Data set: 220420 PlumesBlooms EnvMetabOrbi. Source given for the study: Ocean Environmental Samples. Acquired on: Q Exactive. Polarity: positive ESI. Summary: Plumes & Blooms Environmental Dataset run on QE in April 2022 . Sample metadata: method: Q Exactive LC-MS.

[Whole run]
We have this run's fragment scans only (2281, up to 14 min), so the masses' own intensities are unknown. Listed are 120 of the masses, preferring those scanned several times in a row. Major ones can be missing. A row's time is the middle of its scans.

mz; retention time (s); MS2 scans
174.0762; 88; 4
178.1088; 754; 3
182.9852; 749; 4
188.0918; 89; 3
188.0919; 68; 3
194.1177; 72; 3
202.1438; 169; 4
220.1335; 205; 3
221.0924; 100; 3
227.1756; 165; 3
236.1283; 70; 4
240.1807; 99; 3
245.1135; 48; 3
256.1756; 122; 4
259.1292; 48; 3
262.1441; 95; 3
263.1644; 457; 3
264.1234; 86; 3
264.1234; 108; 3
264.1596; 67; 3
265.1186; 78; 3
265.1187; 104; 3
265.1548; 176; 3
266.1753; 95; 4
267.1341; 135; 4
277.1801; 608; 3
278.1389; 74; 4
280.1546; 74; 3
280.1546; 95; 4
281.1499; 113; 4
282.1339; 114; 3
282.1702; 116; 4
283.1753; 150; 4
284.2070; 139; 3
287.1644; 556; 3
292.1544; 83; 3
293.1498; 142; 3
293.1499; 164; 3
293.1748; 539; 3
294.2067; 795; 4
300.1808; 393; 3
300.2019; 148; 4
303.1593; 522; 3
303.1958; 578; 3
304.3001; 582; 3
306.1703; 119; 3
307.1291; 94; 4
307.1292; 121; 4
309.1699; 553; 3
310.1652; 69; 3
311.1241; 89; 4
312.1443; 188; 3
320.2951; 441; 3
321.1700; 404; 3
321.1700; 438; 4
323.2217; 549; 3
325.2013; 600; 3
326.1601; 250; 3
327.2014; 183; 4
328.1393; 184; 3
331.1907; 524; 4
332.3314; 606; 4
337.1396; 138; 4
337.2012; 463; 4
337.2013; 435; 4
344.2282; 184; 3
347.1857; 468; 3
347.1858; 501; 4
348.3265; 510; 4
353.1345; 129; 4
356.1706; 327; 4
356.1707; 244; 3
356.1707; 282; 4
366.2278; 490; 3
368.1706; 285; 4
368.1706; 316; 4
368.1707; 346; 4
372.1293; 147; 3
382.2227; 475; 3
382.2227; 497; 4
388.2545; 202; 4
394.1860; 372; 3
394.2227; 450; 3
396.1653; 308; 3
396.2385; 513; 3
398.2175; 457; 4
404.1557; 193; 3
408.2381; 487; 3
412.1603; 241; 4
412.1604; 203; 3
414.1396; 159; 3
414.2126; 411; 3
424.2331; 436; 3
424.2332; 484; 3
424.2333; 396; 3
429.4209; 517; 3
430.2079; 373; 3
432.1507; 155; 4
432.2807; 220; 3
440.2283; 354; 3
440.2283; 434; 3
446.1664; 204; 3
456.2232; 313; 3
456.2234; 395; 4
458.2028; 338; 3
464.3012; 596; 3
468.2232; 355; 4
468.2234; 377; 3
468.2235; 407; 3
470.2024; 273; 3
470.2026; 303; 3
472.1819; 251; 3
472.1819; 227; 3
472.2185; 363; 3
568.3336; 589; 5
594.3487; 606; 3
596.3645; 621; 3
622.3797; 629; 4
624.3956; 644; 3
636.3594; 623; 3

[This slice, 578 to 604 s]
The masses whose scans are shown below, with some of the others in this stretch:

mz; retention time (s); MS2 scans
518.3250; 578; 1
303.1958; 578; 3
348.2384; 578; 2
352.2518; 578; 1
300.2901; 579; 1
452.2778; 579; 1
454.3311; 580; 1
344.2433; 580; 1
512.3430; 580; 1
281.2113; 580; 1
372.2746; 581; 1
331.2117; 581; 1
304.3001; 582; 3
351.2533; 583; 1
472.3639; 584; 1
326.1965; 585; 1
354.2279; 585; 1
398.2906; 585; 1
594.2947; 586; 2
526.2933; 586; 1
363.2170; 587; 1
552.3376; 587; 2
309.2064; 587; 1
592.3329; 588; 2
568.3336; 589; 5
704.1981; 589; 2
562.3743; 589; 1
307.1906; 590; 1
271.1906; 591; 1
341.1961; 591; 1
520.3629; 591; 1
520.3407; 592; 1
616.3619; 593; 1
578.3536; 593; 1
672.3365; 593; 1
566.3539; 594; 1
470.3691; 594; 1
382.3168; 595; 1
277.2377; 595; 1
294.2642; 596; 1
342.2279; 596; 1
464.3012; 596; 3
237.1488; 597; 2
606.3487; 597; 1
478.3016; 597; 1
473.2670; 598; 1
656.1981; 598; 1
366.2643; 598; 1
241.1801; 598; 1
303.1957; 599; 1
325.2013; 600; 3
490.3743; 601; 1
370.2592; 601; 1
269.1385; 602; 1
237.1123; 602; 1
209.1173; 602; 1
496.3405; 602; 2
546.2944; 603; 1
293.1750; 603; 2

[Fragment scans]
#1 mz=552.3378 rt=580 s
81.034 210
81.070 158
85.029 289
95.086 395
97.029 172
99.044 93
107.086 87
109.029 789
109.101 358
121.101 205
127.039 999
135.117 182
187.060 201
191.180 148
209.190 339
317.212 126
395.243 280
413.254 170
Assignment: Ion C26H50NO11+, likely [M+NH4]+ of C26H46O11; structure open. Likely class: Saccharolipids.
Peak assignments:
- m/z 81.034 C5H5O+
- m/z 81.070 C6H9+
- m/z 85.029 C4H5O2+
- m/z 95.086 C7H11+
- m/z 97.029 C5H5O2+
- m/z 99.044 C5H7O2+
- m/z 107.086 C8H11+
- m/z 109.029 C6H5O2+
- m/z 109.101 C8H13+
- m/z 121.101 C9H13+
- m/z 127.039 C6H7O3+
- m/z 135.117 C10H15+
- m/z 187.060 C8H11O5+
- m/z 191.180 C14H23+
- m/z 209.190 C14H25O+

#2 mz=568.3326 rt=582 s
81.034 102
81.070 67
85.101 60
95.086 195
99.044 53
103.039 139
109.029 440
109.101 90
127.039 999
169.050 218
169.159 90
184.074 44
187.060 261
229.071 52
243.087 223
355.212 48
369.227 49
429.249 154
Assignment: Tentatively CCCCCCCCCCCC(=O)OC1C(O)C(COC(C)=O)OC(OCC(O)C(O)CO)C1OC(C)=O or a related isomer (C26H46O12, [M+NH4]+). Likely class: Saccharolipids.
Peak assignments:
- m/z 81.034 C5H5O+
- m/z 81.070 C6H9+
- m/z 85.101 C6H13+
- m/z 95.086 C7H11+
- m/z 99.044 C5H7O2+
- m/z 103.039 C4H7O3+
- m/z 109.029 C6H5O2+
- m/z 109.101 C8H13+
- m/z 127.039 C6H7O3+
- m/z 169.050 C8H9O4+
- m/z 169.159 C11H21O+
- m/z 187.060 C8H11O5+
- m/z 229.071 C10H13O6+
- m/z 243.087 C11H15O6+

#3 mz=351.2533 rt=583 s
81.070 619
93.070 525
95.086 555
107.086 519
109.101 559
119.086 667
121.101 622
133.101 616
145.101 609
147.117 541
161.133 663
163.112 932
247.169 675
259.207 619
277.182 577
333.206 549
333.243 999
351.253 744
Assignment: Composition C21H35O4+; not identified further.
Peak assignments:
- m/z 81.070 C6H9+
- m/z 93.070 C7H9+
- m/z 95.086 C7H11+
- m/z 107.086 C8H11+
- m/z 109.101 C8H13+
- m/z 119.086 C9H11+
- m/z 121.101 C9H13+
- m/z 133.101 C10H13+
- m/z 145.101 C11H13+
- m/z 147.117 C11H15+
- m/z 161.133 C12H17+
- m/z 163.112 C11H15O+
- m/z 247.169 C16H23O2+
- m/z 259.207 C18H27O+ loss of C3H8O3
- m/z 333.243 C21H33O3+ loss of H2O
- m/z 351.253 C21H35O4+ precursor

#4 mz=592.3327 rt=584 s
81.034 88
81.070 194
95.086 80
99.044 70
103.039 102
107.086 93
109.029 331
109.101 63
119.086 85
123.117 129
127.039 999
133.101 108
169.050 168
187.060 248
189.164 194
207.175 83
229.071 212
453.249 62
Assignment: Ion C28H50NO12+, likely [M+NH4]+ of C28H46O12; structure open.
Peak assignments:
- m/z 81.034 C5H5O+
- m/z 81.070 C6H9+
- m/z 95.086 C7H11+
- m/z 99.044 C5H7O2+
- m/z 103.039 C4H7O3+
- m/z 107.086 C8H11+
- m/z 109.029 C6H5O2+
- m/z 109.101 C8H13+
- m/z 119.086 C9H11+
- m/z 123.117 C9H15+
- m/z 127.039 C6H7O3+
- m/z 133.101 C10H13+
- m/z 169.050 C8H9O4+
- m/z 187.060 C8H11O5+
- m/z 189.164 C14H21+
- m/z 207.175 C14H23O+
- m/z 229.071 C10H13O6+

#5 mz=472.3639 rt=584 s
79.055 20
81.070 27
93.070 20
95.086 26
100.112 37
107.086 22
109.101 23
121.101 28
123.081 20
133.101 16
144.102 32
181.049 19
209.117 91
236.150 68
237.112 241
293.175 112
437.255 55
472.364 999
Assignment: lyso-DGTS or lyso-DGTA betaine lipid; LDGTS 16:1; C26H49NO6; [M+H]+.
Peak assignments:
- m/z 79.055 C6H7+
- m/z 81.070 C6H9+
- m/z 93.070 C7H9+
- m/z 95.086 C7H11+
- m/z 100.112 C6H14N+
- m/z 107.086 C8H11+
- m/z 109.101 C8H13+
- m/z 121.101 C9H13+
- m/z 123.081 C8H11O+
- m/z 133.101 C10H13+
- m/z 144.102 C7H14NO2+
- m/z 181.049 C9H9O4+
- m/z 209.117 C12H17O3+
- m/z 236.150 C10H22NO5+
- m/z 237.112 C13H17O4+
- m/z 472.364 C26H50NO6+ precursor

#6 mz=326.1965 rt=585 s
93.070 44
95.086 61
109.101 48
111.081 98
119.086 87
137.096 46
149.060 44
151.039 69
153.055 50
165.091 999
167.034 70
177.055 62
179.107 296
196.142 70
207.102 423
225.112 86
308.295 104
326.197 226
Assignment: Composition C17H28NO5+; not identified further.
Peak assignments:
- m/z 93.070 C7H9+
- m/z 95.086 C7H11+
- m/z 109.101 C8H13+
- m/z 111.081 C7H11O+
- m/z 119.086 C9H11+
- m/z 137.096 C9H13O+
- m/z 149.060 C9H9O2+
- m/z 151.039 C8H7O3+
- m/z 153.055 C8H9O3+
- m/z 165.091 C10H13O2+
- m/z 167.034 C8H7O4+
- m/z 177.055 C10H9O3+
- m/z 179.107 C11H15O2+
- m/z 207.102 C12H15O3+
- m/z 225.112 C12H17O4+
- m/z 326.197 C17H28NO5+ precursor

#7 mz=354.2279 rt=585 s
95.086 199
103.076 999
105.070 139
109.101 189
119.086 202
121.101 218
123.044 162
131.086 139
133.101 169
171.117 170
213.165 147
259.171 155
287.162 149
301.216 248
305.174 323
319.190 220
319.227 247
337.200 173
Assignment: Ion C19H32NO5+, likely [M+NH4]+ of C19H28O5; structure open.
Peak assignments:
- m/z 95.086 C7H11+
- m/z 103.076 C5H11O2+
- m/z 105.070 C8H9+
- m/z 109.101 C8H13+
- m/z 119.086 C9H11+
- m/z 121.101 C9H13+
- m/z 123.044 C7H7O2+
- m/z 131.086 C10H11+
- m/z 133.101 C10H13+
- m/z 171.117 C13H15+
- m/z 213.165 C16H21+
- m/z 319.190 C19H27O4+ loss of H2O + NH3

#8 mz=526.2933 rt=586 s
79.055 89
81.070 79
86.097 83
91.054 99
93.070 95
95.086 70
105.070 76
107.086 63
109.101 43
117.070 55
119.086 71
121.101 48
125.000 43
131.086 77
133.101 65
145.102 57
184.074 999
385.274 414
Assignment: Composition C27H45NO7P+; not identified further. Likely class: Glycerophospholipids.
Peak assignments:
- m/z 79.055 C6H7+
- m/z 81.070 C6H9+
- m/z 86.097 C5H12N+
- m/z 91.054 C7H7+
- m/z 93.070 C7H9+
- m/z 95.086 C7H11+
- m/z 105.070 C8H9+
- m/z 107.086 C8H11+
- m/z 109.101 C8H13+
- m/z 117.070 C9H9+
- m/z 119.086 C9H11+
- m/z 121.101 C9H13+
- m/z 125.000 C2H6O4P+
- m/z 131.086 C10H11+
- m/z 133.101 C10H13+
- m/z 145.102 C11H13+
- m/z 184.074 C5H15NO4P+
- m/z 385.274 C25H37O3+

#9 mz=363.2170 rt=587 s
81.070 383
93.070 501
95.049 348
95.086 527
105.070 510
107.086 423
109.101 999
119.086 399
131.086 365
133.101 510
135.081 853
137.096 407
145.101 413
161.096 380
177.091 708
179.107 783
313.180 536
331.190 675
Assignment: Ion C21H31O5+, likely [M+H]+ of C21H30O5; structure open.
Peak assignments:
- m/z 81.070 C6H9+
- m/z 93.070 C7H9+
- m/z 95.049 C6H7O+
- m/z 95.086 C7H11+
- m/z 105.070 C8H9+
- m/z 107.086 C8H11+
- m/z 109.101 C8H13+
- m/z 119.086 C9H11+
- m/z 131.086 C10H11+
- m/z 133.101 C10H13+
- m/z 135.081 C9H11O+
- m/z 137.096 C9H13O+
- m/z 145.101 C11H13+
- m/z 161.096 C11H13O+
- m/z 177.091 C11H13O2+
- m/z 179.107 C11H15O2+
- m/z 313.180 C20H25O3+
- m/z 331.190 C20H27O4+ loss of CH4O

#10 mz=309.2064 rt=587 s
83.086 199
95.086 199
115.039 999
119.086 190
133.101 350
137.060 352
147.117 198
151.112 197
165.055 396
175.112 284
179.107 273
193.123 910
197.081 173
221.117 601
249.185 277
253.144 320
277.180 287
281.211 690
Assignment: Composition C18H29O4+; not identified further.
Peak assignments:
- m/z 83.086 C6H11+
- m/z 95.086 C7H11+
- m/z 115.039 C5H7O3+
- m/z 119.086 C9H11+
- m/z 133.101 C10H13+
- m/z 137.060 C8H9O2+
- m/z 147.117 C11H15+
- m/z 151.112 C10H15O+
- m/z 165.055 C9H9O3+
- m/z 175.112 C12H15O+
- m/z 179.107 C11H15O2+
- m/z 193.123 C12H17O2+
- m/z 197.081 C10H13O4+
- m/z 221.117 C13H17O3+ loss of C5H12O
- m/z 249.185 C16H25O2+ loss of C2H4O2
- m/z 253.144 C14H21O4+ loss of C4H8
- m/z 277.180 C17H25O3+ loss of CH4O
- m/z 281.211 C17H29O3+ loss of CO

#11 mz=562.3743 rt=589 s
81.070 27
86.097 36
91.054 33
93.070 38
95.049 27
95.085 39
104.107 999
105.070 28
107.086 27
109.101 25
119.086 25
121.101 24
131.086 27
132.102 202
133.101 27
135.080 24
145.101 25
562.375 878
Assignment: Ion formula probably C32H52NO7+.
Peak assignments:
- m/z 104.107 C5H14NO+
- m/z 132.102 C6H14NO2+
- m/z 562.375 C32H52NO7+ precursor

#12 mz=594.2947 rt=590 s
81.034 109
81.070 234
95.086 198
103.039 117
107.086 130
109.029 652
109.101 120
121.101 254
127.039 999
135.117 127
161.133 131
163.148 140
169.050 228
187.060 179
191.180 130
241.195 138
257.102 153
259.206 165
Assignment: Ion formula probably C27H48NO11S+.
Peak assignments:
- m/z 81.034 C5H5O+
- m/z 81.070 C6H9+
- m/z 95.086 C7H11+
- m/z 103.039 C4H7O3+
- m/z 107.086 C8H11+
- m/z 109.029 C6H5O2+
- m/z 109.101 C8H13+
- m/z 121.101 C9H13+
- m/z 127.039 C6H7O3+
- m/z 135.117 C10H15+
- m/z 161.133 C12H17+
- m/z 163.148 C12H19+
- m/z 169.050 C8H9O4+
- m/z 187.060 C8H11O5+
- m/z 191.180 C14H23+
- m/z 241.195 C18H25+
- m/z 257.102 C12H17O6+
- m/z 259.206 C18H27O+

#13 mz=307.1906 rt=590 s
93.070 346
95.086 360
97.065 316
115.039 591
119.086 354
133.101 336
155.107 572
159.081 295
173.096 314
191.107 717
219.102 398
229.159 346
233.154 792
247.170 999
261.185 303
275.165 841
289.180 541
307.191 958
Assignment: Composition C18H27O4+; not identified further.
Peak assignments:
- m/z 93.070 C7H9+
- m/z 95.086 C7H11+
- m/z 97.065 C6H9O+
- m/z 115.039 C5H7O3+
- m/z 119.086 C9H11+
- m/z 133.101 C10H13+
- m/z 155.107 C9H15O2+
- m/z 159.081 C11H11O+
- m/z 173.096 C12H13O+
- m/z 191.107 C12H15O2+
- m/z 219.102 C13H15O3+ loss of C5H12O
- m/z 229.159 C16H21O+ loss of C2H6O3
- m/z 233.154 C15H21O2+ loss of C3H6O2
- m/z 247.170 C16H23O2+ loss of C2H4O2
- m/z 261.185 C17H25O2+ loss of CH2O2
- m/z 275.165 C17H23O3+ loss of CH4O
- m/z 289.180 C18H25O3+ loss of H2O
- m/z 307.191 C18H27O4+ precursor

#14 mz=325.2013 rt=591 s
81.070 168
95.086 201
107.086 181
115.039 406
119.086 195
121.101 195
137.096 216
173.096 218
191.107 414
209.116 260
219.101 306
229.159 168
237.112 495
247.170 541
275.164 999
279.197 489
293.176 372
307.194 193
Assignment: Ion C18H29O5+, likely [M+H]+ of C18H28O5; structure open.
Peak assignments:
- m/z 81.070 C6H9+
- m/z 95.086 C7H11+
- m/z 107.086 C8H11+
- m/z 115.039 C5H7O3+
- m/z 119.086 C9H11+
- m/z 121.101 C9H13+
- m/z 137.096 C9H13O+
- m/z 173.096 C12H13O+
- m/z 191.107 C12H15O2+
- m/z 229.159 C16H21O+
- m/z 237.112 C13H17O4+ loss of C5H12O
- m/z 247.170 C16H23O2+ loss of C2H6O3
- m/z 275.164 C17H23O3+
- m/z 279.197 C17H27O3+ loss of CH2O2

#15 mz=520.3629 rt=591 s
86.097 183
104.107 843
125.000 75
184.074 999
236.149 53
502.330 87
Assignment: Formula candidates: C30H50NO6+ 0.50. Assuming C30H50NO6+: assigned product ions: 236.149 C10H22NO5+, 104.107 C5H14NO+, 86.097 C5H12N+.

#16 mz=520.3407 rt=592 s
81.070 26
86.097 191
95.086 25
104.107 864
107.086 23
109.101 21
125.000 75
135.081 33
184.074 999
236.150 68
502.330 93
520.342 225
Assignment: [M+H]+ of LPC 18:2, C26H50NO7P (rule-based lipid annotation).
Peak assignments:
- m/z 86.097 C5H12N+
- m/z 104.107 C5H14NO+
- m/z 125.000 C2H6O4P+
- m/z 184.074 C5H15NO4P+
- m/z 502.330 C26H49NO6P+ loss of H2O
- m/z 520.342 C26H51NO7P+ precursor

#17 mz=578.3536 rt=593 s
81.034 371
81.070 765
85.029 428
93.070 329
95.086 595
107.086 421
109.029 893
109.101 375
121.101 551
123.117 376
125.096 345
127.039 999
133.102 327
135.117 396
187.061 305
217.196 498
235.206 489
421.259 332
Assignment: Ion C28H52NO11+, likely [M+NH4]+ of C28H48O11; structure open.
Peak assignments:
- m/z 81.034 C5H5O+
- m/z 81.070 C6H9+
- m/z 85.029 C4H5O2+
- m/z 93.070 C7H9+
- m/z 95.086 C7H11+
- m/z 107.086 C8H11+
- m/z 109.029 C6H5O2+
- m/z 109.101 C8H13+
- m/z 121.101 C9H13+
- m/z 123.117 C9H15+
- m/z 125.096 C8H13O+
- m/z 127.039 C6H7O3+
- m/z 133.102 C10H13+
- m/z 135.117 C10H15+
- m/z 187.061 C8H11O5+
- m/z 217.196 C16H25+
- m/z 235.206 C16H27O+

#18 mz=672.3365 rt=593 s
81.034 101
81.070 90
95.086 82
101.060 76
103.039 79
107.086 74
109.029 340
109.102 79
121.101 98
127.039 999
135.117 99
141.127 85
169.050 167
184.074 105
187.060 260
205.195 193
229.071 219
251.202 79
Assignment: Formula candidates: C29H55NO14P+ 0.38. Fragments with one fitting formula: 169.050 C8H9O4+, 141.127 C9H17O+, 135.117 C10H15+, 127.039 C6H7O3+, 121.101 C9H13+, 109.102 C8H13+, 109.029 C6H5O2+, 107.086 C8H11+, 103.039 C4H7O3+, 101.060 C5H9O2+, 95.086 C7H11+, 81.070 C6H9+, 81.034 C5H5O+.

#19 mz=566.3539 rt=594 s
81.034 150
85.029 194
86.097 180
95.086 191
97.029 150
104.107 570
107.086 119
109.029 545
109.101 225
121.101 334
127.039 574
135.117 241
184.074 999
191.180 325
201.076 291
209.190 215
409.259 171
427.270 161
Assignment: Fragments with one fitting formula: 135.117 C10H15+, 127.039 C6H7O3+, 121.101 C9H13+, 109.101 C8H13+, 109.029 C6H5O2+, 107.086 C8H11+, 104.107 C5H14NO+, 97.029 C5H5O2+, 95.086 C7H11+, 86.097 C5H12N+, 85.029 C4H5O2+, 81.034 C5H5O+. Commonly read as 104.107 (choline), though other structures fit.

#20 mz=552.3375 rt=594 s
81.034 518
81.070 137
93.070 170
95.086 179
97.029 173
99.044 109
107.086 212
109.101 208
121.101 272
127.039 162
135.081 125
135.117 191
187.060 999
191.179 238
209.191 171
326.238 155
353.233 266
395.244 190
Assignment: Ion C26H50NO11+, likely [M+NH4]+ of C26H46O11; structure open. Likely class: Saccharolipids.
Peak assignments:
- m/z 81.034 C5H5O+
- m/z 81.070 C6H9+
- m/z 93.070 C7H9+
- m/z 95.086 C7H11+
- m/z 97.029 C5H5O2+
- m/z 99.044 C5H7O2+
- m/z 107.086 C8H11+
- m/z 109.101 C8H13+
- m/z 121.101 C9H13+
- m/z 127.039 C6H7O3+
- m/z 135.081 C9H11O+
- m/z 135.117 C10H15+
- m/z 187.060 C8H11O5+
- m/z 191.179 C14H23+
- m/z 209.191 C14H25O+

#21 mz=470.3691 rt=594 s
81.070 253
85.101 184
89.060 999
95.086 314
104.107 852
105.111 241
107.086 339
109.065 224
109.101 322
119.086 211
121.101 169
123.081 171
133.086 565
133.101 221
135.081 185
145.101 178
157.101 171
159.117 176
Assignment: Composition C23H52NO8+; not identified further.
Peak assignments:
- m/z 81.070 C6H9+
- m/z 85.101 C6H13+
- m/z 89.060 C4H9O2+
- m/z 95.086 C7H11+
- m/z 107.086 C8H11+
- m/z 109.065 C7H9O+
- m/z 109.101 C8H13+
- m/z 119.086 C9H11+
- m/z 121.101 C9H13+
- m/z 123.081 C8H11O+
- m/z 133.086 C6H13O3+
- m/z 133.101 C10H13+
- m/z 135.081 C9H11O+
- m/z 145.101 C11H13+
- m/z 157.101 C12H13+
- m/z 159.117 C12H15+

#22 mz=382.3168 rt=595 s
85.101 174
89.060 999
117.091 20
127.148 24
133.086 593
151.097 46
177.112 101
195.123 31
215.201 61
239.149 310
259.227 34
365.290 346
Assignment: Ion C19H44NO6+, likely [M+NH4]+ of C19H40O6; structure open. Likely class: Organooxygen compounds.
Peak assignments:
- m/z 85.101 C6H13+
- m/z 89.060 C4H9O2+
- m/z 133.086 C6H13O3+
- m/z 151.097 C6H15O4+
- m/z 177.112 C8H17O4+
- m/z 239.149 C10H23O6+
- m/z 365.290 C19H41O6+ loss of NH3

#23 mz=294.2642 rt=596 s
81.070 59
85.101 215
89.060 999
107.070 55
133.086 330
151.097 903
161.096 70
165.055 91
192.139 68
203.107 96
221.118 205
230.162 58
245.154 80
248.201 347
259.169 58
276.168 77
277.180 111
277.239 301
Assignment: Ion C15H36NO4+, likely [M+NH4]+ of C15H32O4; structure open. Likely class: Organooxygen compounds.
Chance of each structure for C15H32O4 [M+NH4]+:
- 2-[2-(2-nonoxyethoxy)ethoxy]ethanol, CCCCCCCCCOCCOCCOCCO (45%)
- 2-[2-[2-(7-methyloctoxy)ethoxy]ethoxy]ethanol, CC(C)CCCCCCOCCOCCOCCO (4%)
- not listed (51%)
Peak assignments:
- m/z 81.070 C6H9+
- m/z 85.101 C6H13+
- m/z 107.070 C4H11O3+
- m/z 151.097 C6H15O4+

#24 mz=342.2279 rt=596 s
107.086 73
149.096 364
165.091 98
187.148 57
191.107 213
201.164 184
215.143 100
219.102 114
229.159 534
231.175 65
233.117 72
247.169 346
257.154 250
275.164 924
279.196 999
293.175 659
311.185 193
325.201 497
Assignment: Appears at about the same time as scan 14, and the two masses fit one molecule, C18H28O5, as [M+H]+ there and [M+NH4]+ here. So this ion is probably C18H32NO5+.
Peak assignments:
- m/z 107.086 C8H11+
- m/z 149.096 C10H13O+
- m/z 165.091 C10H13O2+
- m/z 187.148 C14H19+
- m/z 201.164 C15H21+
- m/z 215.143 C15H19O+
- m/z 229.159 C16H21O+
- m/z 231.175 C16H23O+
- m/z 247.169 C16H23O2+
- m/z 257.154 C17H21O2+
- m/z 275.164 C17H23O3+
- m/z 279.196 C17H27O3+ loss of CH5NO2
- m/z 293.175 C17H25O4+
- m/z 311.185 C17H27O5+ loss of CH5N
- m/z 325.201 C18H29O5+ loss of NH3

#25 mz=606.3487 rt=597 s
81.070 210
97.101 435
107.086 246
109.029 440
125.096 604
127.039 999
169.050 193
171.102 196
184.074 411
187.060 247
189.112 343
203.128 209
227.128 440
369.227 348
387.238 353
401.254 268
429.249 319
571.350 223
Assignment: Fragments with one fitting formula: 171.102 C9H15O3+, 169.050 C8H9O4+, 127.039 C6H7O3+, 125.096 C8H13O+, 109.029 C6H5O2+, 107.086 C8H11+, 97.101 C7H13+, 81.070 C6H9+.

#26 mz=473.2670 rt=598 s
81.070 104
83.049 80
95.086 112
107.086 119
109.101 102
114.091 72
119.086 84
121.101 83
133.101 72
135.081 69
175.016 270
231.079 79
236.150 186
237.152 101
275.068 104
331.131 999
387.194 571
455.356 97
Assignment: Fragments with one fitting formula: 135.081 C9H11O+, 133.101 C10H13+, 121.101 C9H13+, 119.086 C9H11+, 114.091 C6H12NO+, 109.101 C8H13+, 107.086 C8H11+, 95.086 C7H11+, 83.049 C5H7O+, 81.070 C6H9+.

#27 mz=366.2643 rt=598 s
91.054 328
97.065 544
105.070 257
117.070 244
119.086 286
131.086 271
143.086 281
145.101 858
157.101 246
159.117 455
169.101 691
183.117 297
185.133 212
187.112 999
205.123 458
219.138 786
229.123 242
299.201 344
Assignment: Ion C21H36NO4+, likely [M+NH4]+ of C21H32O4; structure open.
Peak assignments:
- m/z 91.054 C7H7+
- m/z 97.065 C6H9O+
- m/z 105.070 C8H9+
- m/z 117.070 C9H9+
- m/z 119.086 C9H11+
- m/z 131.086 C10H11+
- m/z 143.086 C11H11+
- m/z 145.101 C11H13+
- m/z 157.101 C12H13+
- m/z 159.117 C12H15+
- m/z 169.101 C13H13+
- m/z 183.117 C14H15+
- m/z 185.133 C14H17+
- m/z 187.112 C13H15O+
- m/z 205.123 C13H17O2+
- m/z 219.138 C14H19O2+
- m/z 299.201 C20H27O2+

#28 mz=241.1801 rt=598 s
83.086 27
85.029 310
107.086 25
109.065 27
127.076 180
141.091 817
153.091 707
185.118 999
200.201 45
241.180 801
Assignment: Composition C14H25O3+; not identified further.
Peak assignments:
- m/z 85.029 C4H5O2+
- m/z 127.076 C7H11O2+
- m/z 141.091 C8H13O2+
- m/z 153.091 C9H13O2+ loss of C5H12O
- m/z 185.118 C10H17O3+ loss of C4H8
- m/z 241.180 C14H25O3+ precursor

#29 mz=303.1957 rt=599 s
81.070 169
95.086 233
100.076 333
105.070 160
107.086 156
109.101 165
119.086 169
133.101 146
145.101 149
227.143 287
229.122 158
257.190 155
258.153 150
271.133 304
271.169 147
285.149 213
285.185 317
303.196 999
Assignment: Composition C19H27O3+; not identified further.
Peak assignments:
- m/z 81.070 C6H9+
- m/z 95.086 C7H11+
- m/z 105.070 C8H9+
- m/z 107.086 C8H11+
- m/z 109.101 C8H13+
- m/z 119.086 C9H11+
- m/z 133.101 C10H13+
- m/z 145.101 C11H13+
- m/z 227.143 C16H19O+ loss of C3H8O2
- m/z 229.122 C15H17O2+ loss of C4H10O
- m/z 257.190 C18H25O+ loss of CH2O2
- m/z 271.169 C18H23O2+ loss of CH4O
- m/z 285.185 C19H25O2+ loss of H2O
- m/z 303.196 C19H27O3+ precursor

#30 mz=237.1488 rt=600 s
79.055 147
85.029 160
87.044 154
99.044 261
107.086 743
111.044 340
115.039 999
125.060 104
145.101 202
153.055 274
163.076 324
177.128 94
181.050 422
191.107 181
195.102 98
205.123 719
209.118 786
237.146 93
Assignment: A weak lead: FA 13:4;O methyl ester, C14H20O3, [M+H]+.
Peak assignments:
- m/z 79.055 C6H7+
- m/z 85.029 C4H5O2+
- m/z 87.044 C4H7O2+
- m/z 99.044 C5H7O2+
- m/z 107.086 C8H11+
- m/z 111.044 C6H7O2+
- m/z 115.039 C5H7O3+
- m/z 125.060 C7H9O2+
- m/z 145.101 C11H13+ loss of C3H8O3
- m/z 153.055 C8H9O3+ loss of C6H12
- m/z 163.076 C10H11O2+ loss of C4H10O
- m/z 177.128 C12H17O+ loss of C2H4O2
- m/z 191.107 C12H15O2+ loss of C2H6O
- m/z 195.102 C11H15O3+ loss of C3H6
- m/z 205.123 C13H17O2+ loss of CH4O
- m/z 209.118 C12H17O3+ loss of C2H4

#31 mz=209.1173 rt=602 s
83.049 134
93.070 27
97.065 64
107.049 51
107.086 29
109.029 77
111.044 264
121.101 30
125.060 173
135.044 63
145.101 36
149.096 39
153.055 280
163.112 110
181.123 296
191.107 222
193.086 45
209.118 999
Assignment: Composition C12H17O3+; not identified further.
Peak assignments:
- m/z 83.049 C5H7O+
- m/z 93.070 C7H9+
- m/z 97.065 C6H9O+
- m/z 107.049 C7H7O+
- m/z 107.086 C8H11+
- m/z 109.029 C6H5O2+
- m/z 111.044 C6H7O2+ loss of C6H10O
- m/z 121.101 C9H13+ loss of C3H4O3
- m/z 125.060 C7H9O2+ loss of C5H8O
- m/z 135.044 C8H7O2+ loss of C4H10O
- m/z 145.101 C11H13+ loss of CH2O2 + H2O
- m/z 149.096 C10H13O+ loss of C2H4O2
- m/z 153.055 C8H9O3+ loss of C4H8
- m/z 163.112 C11H15O+ loss of CH2O2
- m/z 181.123 C11H17O2+ loss of CO
- m/z 191.107 C12H15O2+ loss of H2O
- m/z 193.086 C11H13O3+ loss of CH4
- m/z 209.118 C12H17O3+ precursor

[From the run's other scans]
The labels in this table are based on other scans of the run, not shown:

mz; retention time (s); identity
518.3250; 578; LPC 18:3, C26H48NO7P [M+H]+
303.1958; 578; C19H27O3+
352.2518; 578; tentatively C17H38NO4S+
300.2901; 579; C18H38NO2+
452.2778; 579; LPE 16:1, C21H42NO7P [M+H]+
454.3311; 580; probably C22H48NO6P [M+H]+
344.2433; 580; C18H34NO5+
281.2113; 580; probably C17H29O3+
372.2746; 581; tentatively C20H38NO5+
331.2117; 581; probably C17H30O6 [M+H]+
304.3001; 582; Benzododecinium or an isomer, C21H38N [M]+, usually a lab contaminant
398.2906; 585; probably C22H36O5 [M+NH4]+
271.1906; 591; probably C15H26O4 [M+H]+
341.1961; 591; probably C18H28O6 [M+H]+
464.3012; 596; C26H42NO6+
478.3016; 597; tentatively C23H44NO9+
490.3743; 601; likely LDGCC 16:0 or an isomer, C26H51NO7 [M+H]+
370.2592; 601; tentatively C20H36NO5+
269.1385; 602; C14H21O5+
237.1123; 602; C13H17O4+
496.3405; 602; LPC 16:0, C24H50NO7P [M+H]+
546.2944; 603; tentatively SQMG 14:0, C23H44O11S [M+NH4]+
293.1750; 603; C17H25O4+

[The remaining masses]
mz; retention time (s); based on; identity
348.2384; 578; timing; probably [M+NH4]+ of the molecule that gives 331.2117 (C17H30O6)
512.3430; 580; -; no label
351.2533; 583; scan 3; C21H35O4+
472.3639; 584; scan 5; LDGTS 16:1, C26H49NO6 [M+H]+
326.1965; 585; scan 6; C17H28NO5+
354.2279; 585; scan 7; probably C19H28O5 [M+NH4]+
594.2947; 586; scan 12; tentatively C27H48NO11S+
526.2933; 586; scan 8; C27H45NO7P+
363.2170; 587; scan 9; probably C21H30O5 [M+H]+
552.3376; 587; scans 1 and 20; probably C26H46O11 [M+NH4]+
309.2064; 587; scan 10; C18H29O4+
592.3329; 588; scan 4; probably C28H46O12 [M+NH4]+
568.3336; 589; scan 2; tentatively CCCCCCCCCCCC(=O)OC1C(O)C(COC(C)=O)OC(OCC(O)C(O)CO)C1OC(C)=O or an isomer, C26H46O12 [M+NH4]+
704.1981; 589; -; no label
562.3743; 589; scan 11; tentatively C32H52NO7+
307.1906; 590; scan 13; C18H27O4+
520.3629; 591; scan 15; no label
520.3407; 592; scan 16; LPC 18:2, C26H50NO7P [M+H]+
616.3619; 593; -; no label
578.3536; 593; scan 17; probably C28H48O11 [M+NH4]+
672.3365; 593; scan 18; no label
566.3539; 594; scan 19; no label
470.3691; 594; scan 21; C23H52NO8+
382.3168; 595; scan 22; probably C19H40O6 [M+NH4]+
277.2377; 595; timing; probably [M+H]+ of the molecule that gives 294.2642 (C15H32O4)
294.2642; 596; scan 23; probably C15H32O4 [M+NH4]+
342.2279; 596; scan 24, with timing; probably [M+NH4]+ of the molecule that gives 325.2013 (C18H28O5)
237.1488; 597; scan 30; tentatively FA 13:4;O methyl ester, C14H20O3 [M+H]+
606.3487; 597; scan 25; no label
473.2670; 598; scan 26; no label
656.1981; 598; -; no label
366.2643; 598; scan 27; probably C21H32O4 [M+NH4]+
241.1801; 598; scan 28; C14H25O3+
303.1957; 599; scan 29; C19H27O3+
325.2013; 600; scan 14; probably C18H28O5 [M+H]+
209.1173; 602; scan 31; C12H17O3+

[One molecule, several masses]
- At 581 s, 2 masses probably come from one molecule, C17H30O6: 331.2117 [M+H]+ and 348.2384 [M+NH4]+.
- At 596 s, 2 masses probably come from one molecule, C15H32O4: 294.2642 [M+NH4]+ and 277.2377 [M+H]+.
- At 600 s, 2 masses probably come from one molecule, C18H28O5: 325.2013 [M+H]+ and 342.2279 [M+NH4]+.